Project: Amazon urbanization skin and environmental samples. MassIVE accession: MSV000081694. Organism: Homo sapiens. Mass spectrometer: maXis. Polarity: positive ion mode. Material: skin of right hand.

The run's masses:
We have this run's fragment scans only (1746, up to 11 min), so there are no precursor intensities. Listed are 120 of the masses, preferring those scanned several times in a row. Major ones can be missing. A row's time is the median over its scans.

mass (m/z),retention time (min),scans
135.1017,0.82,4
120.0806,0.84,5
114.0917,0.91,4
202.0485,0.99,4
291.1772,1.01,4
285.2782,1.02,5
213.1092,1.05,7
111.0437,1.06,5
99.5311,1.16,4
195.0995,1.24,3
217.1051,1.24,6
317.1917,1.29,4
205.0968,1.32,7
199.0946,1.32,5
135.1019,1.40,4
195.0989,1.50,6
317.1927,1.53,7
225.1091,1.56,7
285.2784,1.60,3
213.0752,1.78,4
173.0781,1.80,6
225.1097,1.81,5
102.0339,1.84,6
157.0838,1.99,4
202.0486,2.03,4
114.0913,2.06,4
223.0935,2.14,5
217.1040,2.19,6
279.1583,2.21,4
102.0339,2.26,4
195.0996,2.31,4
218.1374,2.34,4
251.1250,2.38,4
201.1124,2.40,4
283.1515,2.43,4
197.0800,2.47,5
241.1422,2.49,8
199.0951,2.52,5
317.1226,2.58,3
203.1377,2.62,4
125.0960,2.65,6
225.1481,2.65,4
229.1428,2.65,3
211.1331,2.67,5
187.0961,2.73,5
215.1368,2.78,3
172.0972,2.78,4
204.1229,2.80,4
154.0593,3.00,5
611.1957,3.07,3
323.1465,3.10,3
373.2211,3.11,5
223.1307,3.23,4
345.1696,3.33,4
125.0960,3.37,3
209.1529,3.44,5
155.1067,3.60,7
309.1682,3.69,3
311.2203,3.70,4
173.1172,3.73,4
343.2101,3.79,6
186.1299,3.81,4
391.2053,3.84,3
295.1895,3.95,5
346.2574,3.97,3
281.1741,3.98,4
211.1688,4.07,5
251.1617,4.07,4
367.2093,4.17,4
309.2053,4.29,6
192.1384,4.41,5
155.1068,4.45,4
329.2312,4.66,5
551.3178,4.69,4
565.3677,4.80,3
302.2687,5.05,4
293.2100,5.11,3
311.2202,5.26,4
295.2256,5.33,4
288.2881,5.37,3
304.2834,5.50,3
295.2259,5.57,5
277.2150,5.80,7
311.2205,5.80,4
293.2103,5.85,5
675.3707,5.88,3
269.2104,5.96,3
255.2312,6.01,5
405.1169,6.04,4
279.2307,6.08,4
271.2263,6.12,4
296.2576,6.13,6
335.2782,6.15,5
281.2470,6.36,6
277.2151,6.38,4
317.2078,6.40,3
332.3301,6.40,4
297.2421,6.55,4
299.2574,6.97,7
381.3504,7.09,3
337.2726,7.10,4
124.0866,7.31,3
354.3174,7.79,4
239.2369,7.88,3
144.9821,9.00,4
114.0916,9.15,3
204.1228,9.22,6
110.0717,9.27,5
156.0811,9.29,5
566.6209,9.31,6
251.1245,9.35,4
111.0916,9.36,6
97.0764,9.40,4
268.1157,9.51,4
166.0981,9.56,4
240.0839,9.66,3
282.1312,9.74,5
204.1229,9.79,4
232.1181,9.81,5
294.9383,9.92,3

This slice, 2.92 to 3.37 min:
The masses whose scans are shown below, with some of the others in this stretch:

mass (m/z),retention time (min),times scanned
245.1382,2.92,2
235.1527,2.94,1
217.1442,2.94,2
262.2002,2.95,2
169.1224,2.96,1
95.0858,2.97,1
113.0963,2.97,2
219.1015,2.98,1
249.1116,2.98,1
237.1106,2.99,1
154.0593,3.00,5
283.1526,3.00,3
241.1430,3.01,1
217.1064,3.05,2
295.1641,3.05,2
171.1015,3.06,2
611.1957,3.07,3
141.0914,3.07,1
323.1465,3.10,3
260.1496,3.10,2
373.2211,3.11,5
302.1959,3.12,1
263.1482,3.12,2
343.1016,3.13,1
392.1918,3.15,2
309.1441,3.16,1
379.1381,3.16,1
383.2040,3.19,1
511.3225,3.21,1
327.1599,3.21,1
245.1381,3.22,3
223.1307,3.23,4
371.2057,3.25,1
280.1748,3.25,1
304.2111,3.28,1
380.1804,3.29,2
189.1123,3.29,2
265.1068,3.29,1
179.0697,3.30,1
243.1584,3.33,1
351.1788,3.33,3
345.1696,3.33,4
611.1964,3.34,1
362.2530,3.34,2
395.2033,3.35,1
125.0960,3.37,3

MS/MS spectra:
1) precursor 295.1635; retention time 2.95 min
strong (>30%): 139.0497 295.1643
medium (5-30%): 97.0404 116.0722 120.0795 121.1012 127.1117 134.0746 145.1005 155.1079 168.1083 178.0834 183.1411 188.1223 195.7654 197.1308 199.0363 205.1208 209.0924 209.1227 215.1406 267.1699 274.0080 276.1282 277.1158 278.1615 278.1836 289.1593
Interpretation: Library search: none. Formula: undetermined. Neutral losses: CO to 267.1699. By mass alone: 139.0497 C6H7N2O2+, 121.1012 C9H13+, 97.0404 C4H5N2O+.

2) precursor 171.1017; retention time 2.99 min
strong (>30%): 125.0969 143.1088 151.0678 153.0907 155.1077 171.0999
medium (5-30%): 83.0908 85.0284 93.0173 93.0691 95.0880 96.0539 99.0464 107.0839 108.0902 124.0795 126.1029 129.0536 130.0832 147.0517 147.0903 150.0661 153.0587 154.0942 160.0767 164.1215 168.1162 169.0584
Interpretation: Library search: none. Candidate ion formulas, none certain: C9H15O3+, score 0.84. Assuming C9H15O3+: assigned ions: 153.0907 C9H13O2+, 129.0536 C6H9O3+, 125.0969 C8H13O+, 93.0691 C7H9+, 85.0284 C4H5O2+. Neutral losses: H2O to 153.0907, C3H6 to 129.0536, CH2O2 to 125.0969.

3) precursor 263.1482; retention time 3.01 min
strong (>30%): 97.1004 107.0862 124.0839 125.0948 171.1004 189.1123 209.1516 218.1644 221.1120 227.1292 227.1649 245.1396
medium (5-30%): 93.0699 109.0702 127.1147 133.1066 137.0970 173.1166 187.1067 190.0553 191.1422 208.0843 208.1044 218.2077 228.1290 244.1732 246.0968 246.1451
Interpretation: Best ion formula, uncertain: C12H23O6+. Much of the strong signal is not assigned to this ion.

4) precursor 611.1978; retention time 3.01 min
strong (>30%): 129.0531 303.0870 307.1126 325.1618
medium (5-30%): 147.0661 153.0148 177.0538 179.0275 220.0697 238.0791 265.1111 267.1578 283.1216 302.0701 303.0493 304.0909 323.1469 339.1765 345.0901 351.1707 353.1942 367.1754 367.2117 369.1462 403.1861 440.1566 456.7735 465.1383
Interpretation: [M+H]+ of C28H34O15: Hesperidin, COc1ccc(C2CC(=O)c3c(O)cc(OC4OC(COC5OC(C)C(O)C(O)C5O)C(O)C(O)C4O)cc3O2)cc1O, or an isomer much like it.
Assigned peaks: 147.0661: C6H11O4+; 177.0538: C10H9O3+; 238.0791: C19H10+•; 267.1578: C15H23O4+; 303.0493: C15H11O7+; 303.0870: C16H15O6+; 307.1126: C23H15O+; 323.1469: C17H23O6+; 339.1765: C25H23O+; 353.1942: C19H29O6+; 367.1754: C19H27O7+; 367.2117: C20H31O6+; 369.1462: C25H21O3+; 465.1383: C22H25O11+
Ranked candidates for C28H34O15 [M+H]+: Hesperidin, COc1ccc(C2CC(=O)c3c(O)cc(OC4OC(COC5OC(C)C(O)C(O)C5O)C(O)C(O)C4O)cc3O2)cc1O 45%; Neohesperidin, COc1ccc(C2CC(=O)c3c(O)cc(OC4OC(CO)C(O)C(O)C4OC4OC(C)C(O)C(O)C4O)cc3O2)cc1O 7%; COc1ccc(C=CC(=O)c2c(O)cc(OC3OC(CO)C(O)C(O)C3OC3OC(C)C(O)C(O)C3O)cc2O)cc1O 6%; Clematin, COc1cc(C2CC(=O)c3c(O)cc(OC4OC(COC5OC(C)C(O)C(O)C5O)C(O)C(O)C4O)cc3O2)ccc1O 6%; COc1ccc(C2CC(=O)c3c(O)cc(O)cc3O2)cc1OC1OC(COC2OC(C)C(O)C(O)C2O)C(O)C(O)C1O 6%; not listed 30%

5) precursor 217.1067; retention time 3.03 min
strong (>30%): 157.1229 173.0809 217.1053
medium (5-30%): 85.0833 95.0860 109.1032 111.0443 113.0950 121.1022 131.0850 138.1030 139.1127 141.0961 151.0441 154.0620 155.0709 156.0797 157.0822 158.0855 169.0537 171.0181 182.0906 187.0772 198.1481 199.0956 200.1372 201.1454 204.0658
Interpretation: Best ion formula, uncertain: C10H17O5+. This spectrum alone may not be enough to confirm it.

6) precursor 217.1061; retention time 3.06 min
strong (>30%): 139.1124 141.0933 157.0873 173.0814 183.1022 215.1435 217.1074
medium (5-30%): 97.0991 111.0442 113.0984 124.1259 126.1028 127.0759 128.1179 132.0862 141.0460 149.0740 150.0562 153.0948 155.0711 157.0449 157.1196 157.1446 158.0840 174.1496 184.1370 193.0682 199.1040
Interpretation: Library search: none. Formula: undetermined. By mass alone: 155.0711 C8H11O3+, 139.1124 C9H15O+, 127.0759 C7H11O2+.

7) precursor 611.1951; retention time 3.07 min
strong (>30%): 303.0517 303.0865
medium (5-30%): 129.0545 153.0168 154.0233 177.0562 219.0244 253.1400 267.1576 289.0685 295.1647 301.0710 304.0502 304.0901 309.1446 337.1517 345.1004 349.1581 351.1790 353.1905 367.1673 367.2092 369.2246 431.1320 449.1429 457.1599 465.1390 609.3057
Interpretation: C28H35O15+; most likely C28H34O15 as [M+H]+. No structure assigned.
Assigned peaks: 129.0545: C6H9O3+; 267.1576: C15H23O4+; 301.0710: C16H13O6+; 303.0517: C15H11O7+; 303.0865: C16H15O6+; 337.1517: C14H25O9+; 345.1004: C11H21O12+; 349.1581: C26H21O+; 351.1790: C19H27O6+; 353.1905: C26H25O+; 367.1673: C26H23O2+; 367.2092: C20H31O6+; 431.1320: C22H23O9+; 449.1429: C22H25O10+; 465.1390: C22H25O11+
Ranked candidates for C28H34O15 [M+H]+: Neohesperidin, COc1ccc(C2CC(=O)c3c(O)cc(OC4OC(CO)C(O)C(O)C4OC4OC(C)C(O)C(O)C4O)cc3O2)cc1O 24%; Hesperidin, COc1ccc(C2CC(=O)c3c(O)cc(OC4OC(COC5OC(C)C(O)C(O)C5O)C(O)C(O)C4O)cc3O2)cc1O 11%; Clematin, COc1cc(C2CC(=O)c3c(O)cc(OC4OC(COC5OC(C)C(O)C(O)C5O)C(O)C(O)C4O)cc3O2)ccc1O 6%; COc1cc(C2CC(=O)c3c(O)cc(OC4OC(CO)C(O)C(O)C4OC4OC(C)C(O)C(O)C4O)cc3O2)ccc1O 5%; COc1ccc(C=CC(=O)c2c(O)cc(OC3OC(CO)C(O)C(O)C3OC3OC(C)C(O)C(O)C3O)cc2O)cc1O 5%; not listed 49%

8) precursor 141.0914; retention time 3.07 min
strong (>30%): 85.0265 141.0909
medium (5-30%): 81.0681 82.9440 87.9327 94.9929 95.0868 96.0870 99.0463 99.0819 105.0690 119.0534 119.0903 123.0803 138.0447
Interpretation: C8H13O2+; most likely C8H12O2 as [M+H]+. No structure assigned.

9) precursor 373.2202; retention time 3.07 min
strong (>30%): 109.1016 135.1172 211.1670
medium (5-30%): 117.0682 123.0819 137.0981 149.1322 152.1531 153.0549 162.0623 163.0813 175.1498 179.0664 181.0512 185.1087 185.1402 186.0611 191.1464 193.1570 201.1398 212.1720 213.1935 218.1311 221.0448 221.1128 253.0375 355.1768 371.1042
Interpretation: Best ion formula, uncertain: C19H33O7+. This scan alone may not settle the call. Much of the strong signal is not assigned to this ion.

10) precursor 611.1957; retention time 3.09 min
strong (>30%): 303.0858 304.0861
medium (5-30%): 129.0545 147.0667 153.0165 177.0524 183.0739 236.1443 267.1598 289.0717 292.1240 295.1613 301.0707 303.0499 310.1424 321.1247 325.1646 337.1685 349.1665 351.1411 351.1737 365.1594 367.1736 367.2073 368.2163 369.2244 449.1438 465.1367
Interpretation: C28H35O15+; most likely C28H34O15 as [M+H]+. No structure assigned.
Assigned peaks: 129.0545: C6H9O3+; 267.1598: C15H23O4+; 289.0717: C15H13O6+; 301.0707: C16H13O6+; 303.0499: C15H11O7+; 303.0858: C16H15O6+; 304.0861: C23H12O+•; 325.1646: C17H25O6+; 349.1665: C19H25O6+; 351.1737: C26H23O+; 365.1594: C19H25O7+; 367.1736: C19H27O7+; 449.1438: C22H25O10+; 465.1367: C22H25O11+
Ranked candidates for C28H34O15 [M+H]+: Neohesperidin, COc1ccc(C2CC(=O)c3c(O)cc(OC4OC(CO)C(O)C(O)C4OC4OC(C)C(O)C(O)C4O)cc3O2)cc1O 29%; Hesperidin, COc1ccc(C2CC(=O)c3c(O)cc(OC4OC(COC5OC(C)C(O)C(O)C5O)C(O)C(O)C4O)cc3O2)cc1O 11%; COc1cc(C2CC(=O)c3c(O)cc(OC4OC(CO)C(O)C(O)C4OC4OC(C)C(O)C(O)C4O)cc3O2)ccc1O 7%; Clematin, COc1cc(C2CC(=O)c3c(O)cc(OC4OC(COC5OC(C)C(O)C(O)C5O)C(O)C(O)C4O)cc3O2)ccc1O 4%; COc1cc(O)cc(C2CC(=O)c3c(O)cc(OC4OC(CO)C(O)C(O)C4OC4OC(C)C(O)C(O)C4O)cc3O2)c1 4%; not listed 45%

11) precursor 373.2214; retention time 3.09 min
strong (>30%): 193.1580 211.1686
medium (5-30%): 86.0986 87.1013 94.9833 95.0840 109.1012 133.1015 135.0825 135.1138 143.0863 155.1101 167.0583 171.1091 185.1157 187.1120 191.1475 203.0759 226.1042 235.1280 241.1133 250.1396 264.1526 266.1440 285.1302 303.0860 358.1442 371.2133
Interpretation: C19H33O7+; most likely C19H32O7 as [M+H]+. No structure assigned. Much of the strong signal is not assigned to this ion.

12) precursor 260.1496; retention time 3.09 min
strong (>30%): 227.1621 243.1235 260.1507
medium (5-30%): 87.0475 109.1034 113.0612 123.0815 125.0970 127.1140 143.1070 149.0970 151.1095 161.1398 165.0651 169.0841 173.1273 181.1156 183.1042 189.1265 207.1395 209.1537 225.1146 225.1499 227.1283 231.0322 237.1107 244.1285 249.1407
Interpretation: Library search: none. Formula: undetermined. Neutral losses: NH3 to 243.1235. By mass alone: 125.0970 C8H13O+, 123.0815 C8H11O+.

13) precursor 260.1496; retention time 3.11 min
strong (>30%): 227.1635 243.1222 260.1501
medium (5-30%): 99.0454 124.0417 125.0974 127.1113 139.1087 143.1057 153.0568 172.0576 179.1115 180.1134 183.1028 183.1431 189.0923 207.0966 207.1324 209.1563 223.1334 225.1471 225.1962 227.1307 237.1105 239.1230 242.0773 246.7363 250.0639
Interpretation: Best ion formula, uncertain: C12H22NO5+.

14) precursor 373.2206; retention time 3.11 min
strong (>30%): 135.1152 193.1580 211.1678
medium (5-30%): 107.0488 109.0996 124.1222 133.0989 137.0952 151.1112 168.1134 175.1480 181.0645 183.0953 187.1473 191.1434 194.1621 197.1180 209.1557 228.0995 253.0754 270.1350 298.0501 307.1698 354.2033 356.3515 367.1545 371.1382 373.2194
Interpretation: Best ion formula, uncertain: C19H33O7+. This scan alone may not settle the call.

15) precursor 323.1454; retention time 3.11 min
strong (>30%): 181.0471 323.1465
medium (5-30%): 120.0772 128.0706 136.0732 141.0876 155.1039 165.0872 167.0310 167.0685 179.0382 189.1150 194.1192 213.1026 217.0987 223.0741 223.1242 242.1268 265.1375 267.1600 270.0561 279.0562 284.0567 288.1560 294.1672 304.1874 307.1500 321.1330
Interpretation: Best ion formula, uncertain: C15H24NaO6+. This spectrum alone may not be enough to confirm it.

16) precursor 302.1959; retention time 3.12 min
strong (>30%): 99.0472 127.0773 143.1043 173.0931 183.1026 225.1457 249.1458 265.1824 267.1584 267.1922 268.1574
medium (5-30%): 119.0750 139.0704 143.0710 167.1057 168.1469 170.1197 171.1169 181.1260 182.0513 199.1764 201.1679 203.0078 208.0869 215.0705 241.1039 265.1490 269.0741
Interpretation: Best ion formula, uncertain: C15H28NO5+. Much of the strong signal is not assigned to this ion.

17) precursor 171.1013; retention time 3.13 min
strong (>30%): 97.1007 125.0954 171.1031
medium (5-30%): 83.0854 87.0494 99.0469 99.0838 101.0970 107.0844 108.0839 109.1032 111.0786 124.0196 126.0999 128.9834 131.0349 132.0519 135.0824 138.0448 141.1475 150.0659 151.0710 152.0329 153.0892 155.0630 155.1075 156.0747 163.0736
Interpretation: Ion formula C9H15O3+; adduct and structure open.
Assigned peaks: 83.0854: C6H11+; 97.1007: C7H13+; 101.0970: C6H13O+; 107.0844: C8H11+; 125.0954: C8H13O+; 171.1031: C9H15O3+ (precursor)

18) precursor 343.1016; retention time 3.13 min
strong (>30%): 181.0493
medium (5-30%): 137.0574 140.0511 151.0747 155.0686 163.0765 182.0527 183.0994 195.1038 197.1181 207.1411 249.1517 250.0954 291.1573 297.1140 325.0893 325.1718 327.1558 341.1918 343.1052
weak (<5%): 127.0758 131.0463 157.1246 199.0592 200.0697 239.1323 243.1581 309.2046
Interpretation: Best ion formula, uncertain: C15H19O9+. This scan alone may not settle the call.
Assigned peaks: 127.0758: C7H11O2+; 151.0747: C9H11O2+; 163.0765: C10H11O2+; 181.0493: C9H9O4+; 197.1181: C11H17O3+; 199.0592: C9H11O5+; 343.1052: C15H19O9+ (precursor)

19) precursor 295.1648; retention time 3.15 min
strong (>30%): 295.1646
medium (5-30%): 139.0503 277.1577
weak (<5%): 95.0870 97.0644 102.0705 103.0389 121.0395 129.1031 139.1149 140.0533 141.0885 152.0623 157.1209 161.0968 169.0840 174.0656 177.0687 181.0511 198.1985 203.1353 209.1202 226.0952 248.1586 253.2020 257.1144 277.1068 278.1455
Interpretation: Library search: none. Candidate ion formulas, none certain: C15H23N2O4+, score 0.58. Top candidate: [M+H]+ of C15H22N2O4. Assuming C15H23N2O4+: fragments: 177.0687 C14H9+, 161.0968 C11H13O+, 139.0503 C6H7N2O2+, 129.1031 C6H13N2O+, 121.0395 C6H5N2O+, 103.0389 C4H7O3+, 97.0644 C6H9O+.

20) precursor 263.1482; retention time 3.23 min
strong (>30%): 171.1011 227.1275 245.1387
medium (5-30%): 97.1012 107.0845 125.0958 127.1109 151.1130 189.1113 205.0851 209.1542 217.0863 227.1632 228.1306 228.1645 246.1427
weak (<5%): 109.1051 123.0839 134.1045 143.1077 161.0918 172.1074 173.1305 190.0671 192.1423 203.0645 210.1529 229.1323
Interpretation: C12H23O6+; most likely C12H22O6 as [M+H]+. No structure assigned. Class: Hydroxy acids and derivatives.
Assigned peaks: 97.1012: C7H13+; 107.0845: C8H11+; 125.0958: C8H13O+; 127.1109: C8H15O+; 171.1011: C9H15O3+; 189.1113: C9H17O4+; 227.1275: C12H19O4+; 245.1387: C12H21O5+

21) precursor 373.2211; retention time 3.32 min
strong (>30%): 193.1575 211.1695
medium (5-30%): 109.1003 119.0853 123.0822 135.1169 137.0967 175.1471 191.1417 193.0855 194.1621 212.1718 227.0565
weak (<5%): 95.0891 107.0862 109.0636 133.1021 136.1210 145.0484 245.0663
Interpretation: Tentatively CC1=C(CCC(C)OC2OC(CO)C(O)C(O)C2O)C(C)(C)CC(=O)C1 or a related isomer (C19H32O7, [M+H]+).
Assigned peaks: 109.1003: C8H13+; 119.0853: C9H11+; 133.1021: C10H13+; 135.1169: C10H15+; 137.0967: C9H13O+; 175.1471: C13H19+; 191.1417: C13H19O+; 193.0855: C11H13O3+; 193.1575: C13H21O+; 211.1695: C13H23O2+; 245.0663: C10H13O7+

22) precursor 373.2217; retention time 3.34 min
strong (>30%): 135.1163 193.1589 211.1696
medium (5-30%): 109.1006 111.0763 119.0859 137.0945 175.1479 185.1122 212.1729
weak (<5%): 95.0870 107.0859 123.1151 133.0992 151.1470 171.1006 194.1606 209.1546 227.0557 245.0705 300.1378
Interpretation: Tentatively CC1=C(CCC(C)OC2OC(CO)C(O)C(O)C2O)C(C)(C)CC(=O)C1 or a related isomer (C19H32O7, [M+H]+). Class: Fatty Acyls.
Assigned peaks: 109.1006: C8H13+; 119.0859: C9H11+; 135.1163: C10H15+; 171.1006: C9H15O3+; 175.1479: C13H19+; 193.1589: C13H21O+; 211.1696: C13H23O2+

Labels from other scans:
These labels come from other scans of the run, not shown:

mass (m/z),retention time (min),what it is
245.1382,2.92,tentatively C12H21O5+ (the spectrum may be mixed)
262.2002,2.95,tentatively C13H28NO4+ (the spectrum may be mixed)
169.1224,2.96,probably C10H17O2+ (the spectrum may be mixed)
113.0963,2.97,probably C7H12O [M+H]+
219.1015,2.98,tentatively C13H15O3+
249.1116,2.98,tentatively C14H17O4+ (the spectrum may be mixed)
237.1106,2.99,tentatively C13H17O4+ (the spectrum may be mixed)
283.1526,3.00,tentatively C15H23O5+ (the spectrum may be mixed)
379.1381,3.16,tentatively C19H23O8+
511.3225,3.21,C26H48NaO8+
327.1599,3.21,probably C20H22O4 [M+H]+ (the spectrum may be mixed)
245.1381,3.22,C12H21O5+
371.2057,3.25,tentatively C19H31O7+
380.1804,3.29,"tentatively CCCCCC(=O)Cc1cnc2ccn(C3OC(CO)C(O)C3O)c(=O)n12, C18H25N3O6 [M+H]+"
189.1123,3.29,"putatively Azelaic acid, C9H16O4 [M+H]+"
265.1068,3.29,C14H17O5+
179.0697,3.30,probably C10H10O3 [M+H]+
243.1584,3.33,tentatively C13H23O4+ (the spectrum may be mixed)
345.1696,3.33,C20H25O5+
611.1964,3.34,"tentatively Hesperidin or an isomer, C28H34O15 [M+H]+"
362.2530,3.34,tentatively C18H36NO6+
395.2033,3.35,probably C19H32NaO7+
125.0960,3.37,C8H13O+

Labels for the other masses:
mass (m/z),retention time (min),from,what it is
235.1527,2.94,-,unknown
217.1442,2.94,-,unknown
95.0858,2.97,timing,probably [M+H-H2O]+ of the molecule that gives 113.0963 (C7H12O)
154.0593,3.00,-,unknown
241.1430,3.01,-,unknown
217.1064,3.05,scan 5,tentatively C10H17O5+
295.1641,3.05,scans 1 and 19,unknown
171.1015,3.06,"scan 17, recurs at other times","C9H15O3+ (perhaps background, or a peak's tail)"
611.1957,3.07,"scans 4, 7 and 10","Hesperidin or an isomer, C28H34O15 [M+H]+"
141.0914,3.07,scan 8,probably C8H12O2 [M+H]+
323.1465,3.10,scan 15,tentatively C15H24NaO6+
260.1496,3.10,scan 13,tentatively C12H22NO5+
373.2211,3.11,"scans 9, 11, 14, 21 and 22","tentatively CC1=C(CCC(C)OC2OC(CO)C(O)C(O)C2O)C(C)(C)CC(=O)C1 or an isomer, C19H32O7 [M+H]+"
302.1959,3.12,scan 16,tentatively C15H28NO5+ (the spectrum may be mixed)
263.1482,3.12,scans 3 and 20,probably C12H22O6 [M+H]+
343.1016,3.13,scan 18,tentatively C15H19O9+
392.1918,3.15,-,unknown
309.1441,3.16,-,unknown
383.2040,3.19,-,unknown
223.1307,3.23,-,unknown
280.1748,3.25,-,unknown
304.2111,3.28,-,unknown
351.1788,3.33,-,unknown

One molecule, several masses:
- At 2.97 min, 2 masses probably come from one molecule, C7H12O: 113.0963 [M+H]+ and 95.0858 [M+H-H2O]+.